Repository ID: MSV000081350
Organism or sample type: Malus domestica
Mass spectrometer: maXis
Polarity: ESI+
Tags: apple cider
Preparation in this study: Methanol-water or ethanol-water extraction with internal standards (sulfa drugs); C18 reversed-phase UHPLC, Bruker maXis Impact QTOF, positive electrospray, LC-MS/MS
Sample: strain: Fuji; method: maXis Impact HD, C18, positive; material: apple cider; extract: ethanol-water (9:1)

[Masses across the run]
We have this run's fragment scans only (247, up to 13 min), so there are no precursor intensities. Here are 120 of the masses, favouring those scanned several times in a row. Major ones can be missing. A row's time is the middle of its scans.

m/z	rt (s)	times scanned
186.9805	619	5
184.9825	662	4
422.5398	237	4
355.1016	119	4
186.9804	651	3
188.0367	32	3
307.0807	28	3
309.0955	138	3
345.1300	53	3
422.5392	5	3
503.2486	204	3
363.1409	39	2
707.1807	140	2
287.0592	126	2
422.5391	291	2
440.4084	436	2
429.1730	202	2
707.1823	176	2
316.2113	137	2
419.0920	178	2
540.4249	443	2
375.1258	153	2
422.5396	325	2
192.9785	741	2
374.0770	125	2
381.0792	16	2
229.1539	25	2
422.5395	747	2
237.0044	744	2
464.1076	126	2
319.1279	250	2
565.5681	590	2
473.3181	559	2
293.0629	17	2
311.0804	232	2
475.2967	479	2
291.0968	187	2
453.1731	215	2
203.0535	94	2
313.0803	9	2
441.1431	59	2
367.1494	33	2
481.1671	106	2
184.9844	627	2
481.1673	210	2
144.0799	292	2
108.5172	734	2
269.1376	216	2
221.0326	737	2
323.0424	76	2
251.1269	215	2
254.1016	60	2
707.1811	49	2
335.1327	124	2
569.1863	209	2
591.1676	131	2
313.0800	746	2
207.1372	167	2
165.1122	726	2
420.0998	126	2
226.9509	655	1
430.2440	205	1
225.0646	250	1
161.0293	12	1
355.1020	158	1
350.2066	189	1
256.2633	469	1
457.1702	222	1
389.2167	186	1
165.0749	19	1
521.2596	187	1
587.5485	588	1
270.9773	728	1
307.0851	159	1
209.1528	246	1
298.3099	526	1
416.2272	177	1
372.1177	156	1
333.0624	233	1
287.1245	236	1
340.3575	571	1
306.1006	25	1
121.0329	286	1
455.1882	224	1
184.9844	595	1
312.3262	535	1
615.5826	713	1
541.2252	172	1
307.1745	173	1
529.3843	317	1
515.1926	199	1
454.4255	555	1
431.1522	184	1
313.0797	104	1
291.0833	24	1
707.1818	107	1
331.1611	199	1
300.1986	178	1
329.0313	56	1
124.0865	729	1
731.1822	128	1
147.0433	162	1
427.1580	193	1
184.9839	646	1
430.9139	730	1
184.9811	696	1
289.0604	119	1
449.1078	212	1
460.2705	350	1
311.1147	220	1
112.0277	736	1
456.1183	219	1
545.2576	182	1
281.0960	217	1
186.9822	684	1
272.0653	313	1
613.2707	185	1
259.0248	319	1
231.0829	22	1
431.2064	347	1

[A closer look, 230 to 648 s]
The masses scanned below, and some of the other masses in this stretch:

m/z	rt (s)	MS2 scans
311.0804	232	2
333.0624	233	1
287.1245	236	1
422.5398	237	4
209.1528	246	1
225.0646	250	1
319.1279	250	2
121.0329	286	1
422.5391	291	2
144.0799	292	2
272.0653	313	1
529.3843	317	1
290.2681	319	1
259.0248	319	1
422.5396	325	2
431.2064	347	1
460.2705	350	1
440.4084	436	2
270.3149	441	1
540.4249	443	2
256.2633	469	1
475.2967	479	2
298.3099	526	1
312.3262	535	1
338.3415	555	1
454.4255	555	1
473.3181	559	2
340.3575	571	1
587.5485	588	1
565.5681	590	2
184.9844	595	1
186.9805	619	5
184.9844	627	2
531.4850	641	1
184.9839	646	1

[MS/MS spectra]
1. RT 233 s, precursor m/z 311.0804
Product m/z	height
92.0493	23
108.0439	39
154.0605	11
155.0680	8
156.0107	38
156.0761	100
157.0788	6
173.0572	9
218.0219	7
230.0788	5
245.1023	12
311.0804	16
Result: Assigned ions: 156.0761 C6H10N3O2+, 156.0107 C6H6NO2S+, 108.0439 C6H6NO+. Likely Sulfadimethoxine, COc1cc(NS(=O)(=O)c2ccc(N)cc2)nc(OC)n1 (C12H14N4O4S, [M+H]+). Confidence 0.79. Likely class: Benzene and substituted derivatives.
Possible structures for C12H14N4O4S [M+H]+ (probability):
Sulfadimethoxine, COc1cc(NS(=O)(=O)c2ccc(N)cc2)nc(OC)n1, p=79%
sulphamoprine, COc1cc(OC)nc(NS(=O)(=O)c2ccc(N)cc2)n1, p=9%
Sulfadoxine, COc1ncnc(NS(=O)(=O)c2ccc(N)cc2)c1OC, p=5%
not listed, p=7%

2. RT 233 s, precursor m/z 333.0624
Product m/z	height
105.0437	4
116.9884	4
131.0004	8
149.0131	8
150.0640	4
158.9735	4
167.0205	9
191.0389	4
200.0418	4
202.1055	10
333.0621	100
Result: Elutes with scan 1, and the two masses fit one molecule, C12H14N4O4S, as [M+H]+ there and [M+Na]+ here. The ion is then C12H14N4NaO4S+.

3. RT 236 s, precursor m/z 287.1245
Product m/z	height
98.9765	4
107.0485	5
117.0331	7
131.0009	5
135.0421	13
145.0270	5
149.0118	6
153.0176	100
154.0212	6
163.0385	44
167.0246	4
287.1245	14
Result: Likely calcium adduct ion: CaC9H24N2O4Na+. Confidence 0.50.

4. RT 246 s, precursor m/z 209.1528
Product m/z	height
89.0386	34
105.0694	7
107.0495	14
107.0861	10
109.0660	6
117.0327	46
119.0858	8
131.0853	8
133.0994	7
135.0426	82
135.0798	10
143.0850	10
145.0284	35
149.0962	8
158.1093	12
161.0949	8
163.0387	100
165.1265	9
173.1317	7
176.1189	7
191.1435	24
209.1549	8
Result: Assigned product ions: 191.1435 C13H19O+, 143.0850 C11H11+, 135.0798 C9H11O+, 107.0861 C8H11+, 107.0495 C7H7O+, 89.0386 C7H5+. Ion C13H21O2+, likely [M+H]+ of C13H20O2; structure open. Some main peaks are unassigned, so the spectrum may be mixed.

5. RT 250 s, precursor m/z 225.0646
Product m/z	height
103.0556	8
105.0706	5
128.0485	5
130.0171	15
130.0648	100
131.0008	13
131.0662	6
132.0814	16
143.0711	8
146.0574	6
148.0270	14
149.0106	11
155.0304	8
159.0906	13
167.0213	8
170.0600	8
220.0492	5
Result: By mass alone: 159.0906 C10H11N2+, 132.0814 C9H10N+, 130.0648 C9H8N+. Possible markers: 130.0648 (indole methylene). Tentative formulas, best first: C13H9N2O2+, score 0.38.

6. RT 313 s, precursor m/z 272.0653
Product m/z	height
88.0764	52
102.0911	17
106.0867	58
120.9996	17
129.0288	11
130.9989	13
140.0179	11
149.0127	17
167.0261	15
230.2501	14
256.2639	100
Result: By mass alone: 106.0867 C4H12NO2+, 88.0764 C4H10NO+.

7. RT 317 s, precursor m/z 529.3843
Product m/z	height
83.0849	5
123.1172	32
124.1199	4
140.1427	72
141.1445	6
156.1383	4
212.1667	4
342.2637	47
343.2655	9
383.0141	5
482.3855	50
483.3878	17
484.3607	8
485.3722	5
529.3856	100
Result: Neutral losses: CH3NO to 484.3607. Assigned product ions: 484.3607 C27H50NO6+, 342.2637 C19H36NO4+, 140.1427 C9H18N+, 123.1172 C9H15+. Tentative composition C28H53N2O7+. Confidence 0.58.

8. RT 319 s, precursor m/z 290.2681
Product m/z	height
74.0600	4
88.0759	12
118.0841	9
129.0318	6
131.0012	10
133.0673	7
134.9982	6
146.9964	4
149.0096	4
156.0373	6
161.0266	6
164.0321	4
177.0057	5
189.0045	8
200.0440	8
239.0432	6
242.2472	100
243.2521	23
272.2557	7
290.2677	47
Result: Tentative composition C16H36NO3+. This scan alone may not settle the call. Confidence 0.77.

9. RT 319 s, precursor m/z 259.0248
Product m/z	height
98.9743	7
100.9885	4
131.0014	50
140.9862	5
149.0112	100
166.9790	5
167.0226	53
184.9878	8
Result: Reads as metal adduct ion. Confidence 0.82.

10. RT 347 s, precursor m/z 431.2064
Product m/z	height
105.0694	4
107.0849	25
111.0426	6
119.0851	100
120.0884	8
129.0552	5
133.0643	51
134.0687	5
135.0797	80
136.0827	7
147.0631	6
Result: Fragment formulas: 135.0797 C9H11O+, 119.0851 C9H11+. Tentative composition C24H31O7+. Confidence 0.58.

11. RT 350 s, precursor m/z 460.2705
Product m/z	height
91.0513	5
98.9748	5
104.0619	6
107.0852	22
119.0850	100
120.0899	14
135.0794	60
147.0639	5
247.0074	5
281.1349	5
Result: By mass alone: 119.0850 C9H11+, 107.0852 C8H11+.

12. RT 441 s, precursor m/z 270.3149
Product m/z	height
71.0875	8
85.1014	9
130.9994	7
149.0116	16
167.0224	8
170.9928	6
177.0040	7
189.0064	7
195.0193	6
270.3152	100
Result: The ion is C18H40N+.

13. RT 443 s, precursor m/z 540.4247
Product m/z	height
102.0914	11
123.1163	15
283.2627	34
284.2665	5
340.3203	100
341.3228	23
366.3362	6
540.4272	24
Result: Fragments: 340.3203 C21H42NO2+, 283.2627 C18H35O2+, 123.1163 C9H15+. Ion C31H58NO6+, likely [M+H]+ of C31H57NO6; structure open. Confidence 0.81. Likely class: Fatty Acyls.
Possible structures for C31H57NO6 [M+H]+ (probability):
CCCCCCCCCCCCCCCC(=O)OCCN1C(C)(C)CC(OC(=O)CCC(=O)O)CC1(C)C (in silico), p=23%
not listed, p=77%

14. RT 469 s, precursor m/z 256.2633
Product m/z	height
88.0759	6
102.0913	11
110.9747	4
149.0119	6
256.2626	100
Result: Peaks explained: 102.0913 C5H12NO+, 88.0759 C4H10NO+. Ion C16H34NO+, likely [M+H]+ of C16H33NO; structure open. Confidence 0.78.

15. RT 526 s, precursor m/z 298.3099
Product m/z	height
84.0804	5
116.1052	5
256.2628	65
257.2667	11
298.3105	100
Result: Neutral losses: C3H6 to 256.2628. Assigned product ions: 256.2628 C16H34NO+, 84.0804 C5H10N+. Ion C19H40NO+, likely [M+H]+ of C19H39NO; structure open. Confidence 0.99. Likely class: Fatty Acyls.
Possible structures for C19H39NO [M+H]+ (probability):
Hexadecanoic acid propylamide, CCCCCCCCCCCCCCCC(=O)NCCC, p=15%
Palmitoylisopropylamide, CCCCCCCCCCCCCCCC(=O)NC(C)C, p=9%
not listed, p=76%

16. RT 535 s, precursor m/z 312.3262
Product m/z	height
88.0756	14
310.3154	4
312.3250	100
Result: Ion C20H42NO+, likely [M+H]+ of C20H41NO; structure open. Confidence 0.82.
Possible structures for C20H41NO [M+H]+ (probability):
4-hexadecylmorpholine, CCCCCCCCCCCCCCCCN1CCOCC1, p=34%
not listed, p=66%

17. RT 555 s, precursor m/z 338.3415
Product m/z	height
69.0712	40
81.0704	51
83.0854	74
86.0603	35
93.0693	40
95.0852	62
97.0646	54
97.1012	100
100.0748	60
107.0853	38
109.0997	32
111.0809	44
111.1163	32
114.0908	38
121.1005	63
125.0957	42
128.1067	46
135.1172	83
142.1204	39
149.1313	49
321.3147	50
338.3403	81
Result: Neutral losses: NH3 to 321.3147. Assigned product ions: 135.1172 C10H15+, 97.1012 C7H13+. Ion C22H44NO+, likely [M+H]+ of C22H43NO; structure open. Confidence 0.97. Likely class: Fatty Acyls.

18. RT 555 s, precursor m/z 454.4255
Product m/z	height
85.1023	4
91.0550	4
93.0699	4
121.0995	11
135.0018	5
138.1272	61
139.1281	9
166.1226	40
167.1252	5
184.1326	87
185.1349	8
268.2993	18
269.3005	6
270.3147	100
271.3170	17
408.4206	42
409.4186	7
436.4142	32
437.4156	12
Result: Neutral losses: H2O to 436.4142, CH2O2 to 408.4206. Fragment formulas: 436.4142 C28H54NO2+, 408.4206 C27H54NO+, 270.3147 C18H40N+, 184.1326 C10H18NO2+, 166.1226 C10H16NO+, 138.1272 C9H16N+. Tentatively 10-(octadecylamino)-10-oxodecanoic acid, CCCCCCCCCCCCCCCCCCNC(=O)CCCCCCCCC(=O)O or a related isomer (C28H55NO3, [M+H]+). Confidence 0.69. Likely class: Fatty Acyls.

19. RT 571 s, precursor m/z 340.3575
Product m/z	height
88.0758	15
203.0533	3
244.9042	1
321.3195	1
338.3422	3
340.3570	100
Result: Ion C22H46NO+, likely [M+H]+ of C22H45NO; structure open. Confidence 0.82.
Possible structures for C22H45NO [M+H]+ (probability):
4-octadecylmorpholine, CCCCCCCCCCCCCCCCCCN1CCOCC1, p=13%
not listed, p=87%

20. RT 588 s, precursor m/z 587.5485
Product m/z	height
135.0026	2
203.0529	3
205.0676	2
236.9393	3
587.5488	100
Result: The ion is C36H72N2NaO2+. This ion alone may not settle the call.

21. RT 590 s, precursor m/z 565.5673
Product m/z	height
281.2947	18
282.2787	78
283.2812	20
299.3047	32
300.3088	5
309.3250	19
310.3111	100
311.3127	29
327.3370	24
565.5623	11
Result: Fragment formulas: 310.3111 C20H40NO+, 282.2787 C18H36NO+. [M+H]+ of C36H72N2O2; probably N-[2-(hexadecanoylamino)ethyl]octadecanamide, CCCCCCCCCCCCCCCCCC(=O)NCCNC(=O)CCCCCCCCCCCCCCC or a near isomer. Confidence 0.73. Likely class: Fatty Acyls.

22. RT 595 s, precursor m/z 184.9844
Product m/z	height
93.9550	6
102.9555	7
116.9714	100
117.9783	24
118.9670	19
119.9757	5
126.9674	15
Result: Reads as inorganic or metal-containing ion. Confidence 0.80.

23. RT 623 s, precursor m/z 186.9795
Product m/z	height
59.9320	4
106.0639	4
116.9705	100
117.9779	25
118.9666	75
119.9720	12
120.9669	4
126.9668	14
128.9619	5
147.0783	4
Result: Reads as inorganic or metal-containing ion. Confidence 0.80.

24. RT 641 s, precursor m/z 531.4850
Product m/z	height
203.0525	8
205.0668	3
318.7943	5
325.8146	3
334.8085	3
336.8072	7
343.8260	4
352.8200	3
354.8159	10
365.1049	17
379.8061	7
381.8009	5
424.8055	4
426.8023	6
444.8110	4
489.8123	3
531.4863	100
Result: The ion is C32H64N2NaO2+. This ion alone may not settle the call.

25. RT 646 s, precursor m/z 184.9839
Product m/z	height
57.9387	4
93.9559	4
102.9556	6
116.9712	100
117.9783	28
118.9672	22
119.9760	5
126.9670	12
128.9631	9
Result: Reads as inorganic or metal-containing ion. Confidence 0.80.

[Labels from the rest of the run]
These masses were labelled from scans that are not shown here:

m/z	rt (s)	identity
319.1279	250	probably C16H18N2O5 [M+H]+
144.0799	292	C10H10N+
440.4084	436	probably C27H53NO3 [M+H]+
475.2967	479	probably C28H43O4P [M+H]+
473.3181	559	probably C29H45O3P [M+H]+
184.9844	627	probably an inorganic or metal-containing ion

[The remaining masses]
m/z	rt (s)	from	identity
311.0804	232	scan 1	likely Sulfadimethoxine, C12H14N4O4S [M+H]+, often an added standard
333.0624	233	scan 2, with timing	probably [M+Na]+ of the molecule that gives 311.0804 (likely Sulfadimethoxine), often an added standard
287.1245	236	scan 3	probably a calcium adduct ion
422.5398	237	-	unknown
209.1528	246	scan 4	probably C13H20O2 [M+H]+ (the spectrum may be mixed)
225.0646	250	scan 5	unknown
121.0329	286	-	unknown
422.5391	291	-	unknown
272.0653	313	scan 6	unknown
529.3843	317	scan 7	tentatively C28H53N2O7+
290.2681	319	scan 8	tentatively C16H36NO3+
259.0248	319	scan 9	probably a metal adduct ion
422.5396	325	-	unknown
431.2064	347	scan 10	tentatively C24H31O7+
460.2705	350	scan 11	unknown
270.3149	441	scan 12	probably C18H40N+
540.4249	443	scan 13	probably C31H57NO6 [M+H]+
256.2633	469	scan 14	probably C16H33NO [M+H]+
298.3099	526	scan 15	probably C19H39NO [M+H]+
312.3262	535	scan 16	probably C20H41NO [M+H]+
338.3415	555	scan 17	probably C22H43NO [M+H]+
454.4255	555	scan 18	tentatively 10-(octadecylamino)-10-oxodecanoic acid or an isomer, C28H55NO3 [M+H]+, usually a lab contaminant
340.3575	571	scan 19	probably C22H45NO [M+H]+
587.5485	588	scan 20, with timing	probably [M+Na]+ of the molecule that gives 565.5681 (likely N-[2-(hexadecanoylamino)ethyl]octadecanamide or an isomer), usually a lab contaminant
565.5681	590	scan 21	likely N-[2-(hexadecanoylamino)ethyl]octadecanamide or an isomer, C36H72N2O2 [M+H]+, usually a lab contaminant
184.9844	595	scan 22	probably an inorganic or metal-containing ion
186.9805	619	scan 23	probably an inorganic or metal-containing ion
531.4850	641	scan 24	probably C32H64N2NaO2+
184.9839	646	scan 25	probably an inorganic or metal-containing ion

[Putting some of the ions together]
- At 232 s, 2 masses probably come from one molecule, likely Sulfadimethoxine (C12H14N4O4S), often an added standard: 311.0804 [M+H]+ and 333.0624 [M+Na]+.
- At 590 s, 2 masses probably come from one molecule, likely N-[2-(hexadecanoylamino)ethyl]octadecanamide or an isomer (C36H72N2O2), usually a lab contaminant: 565.5681 [M+H]+ and 587.5485 [M+Na]+.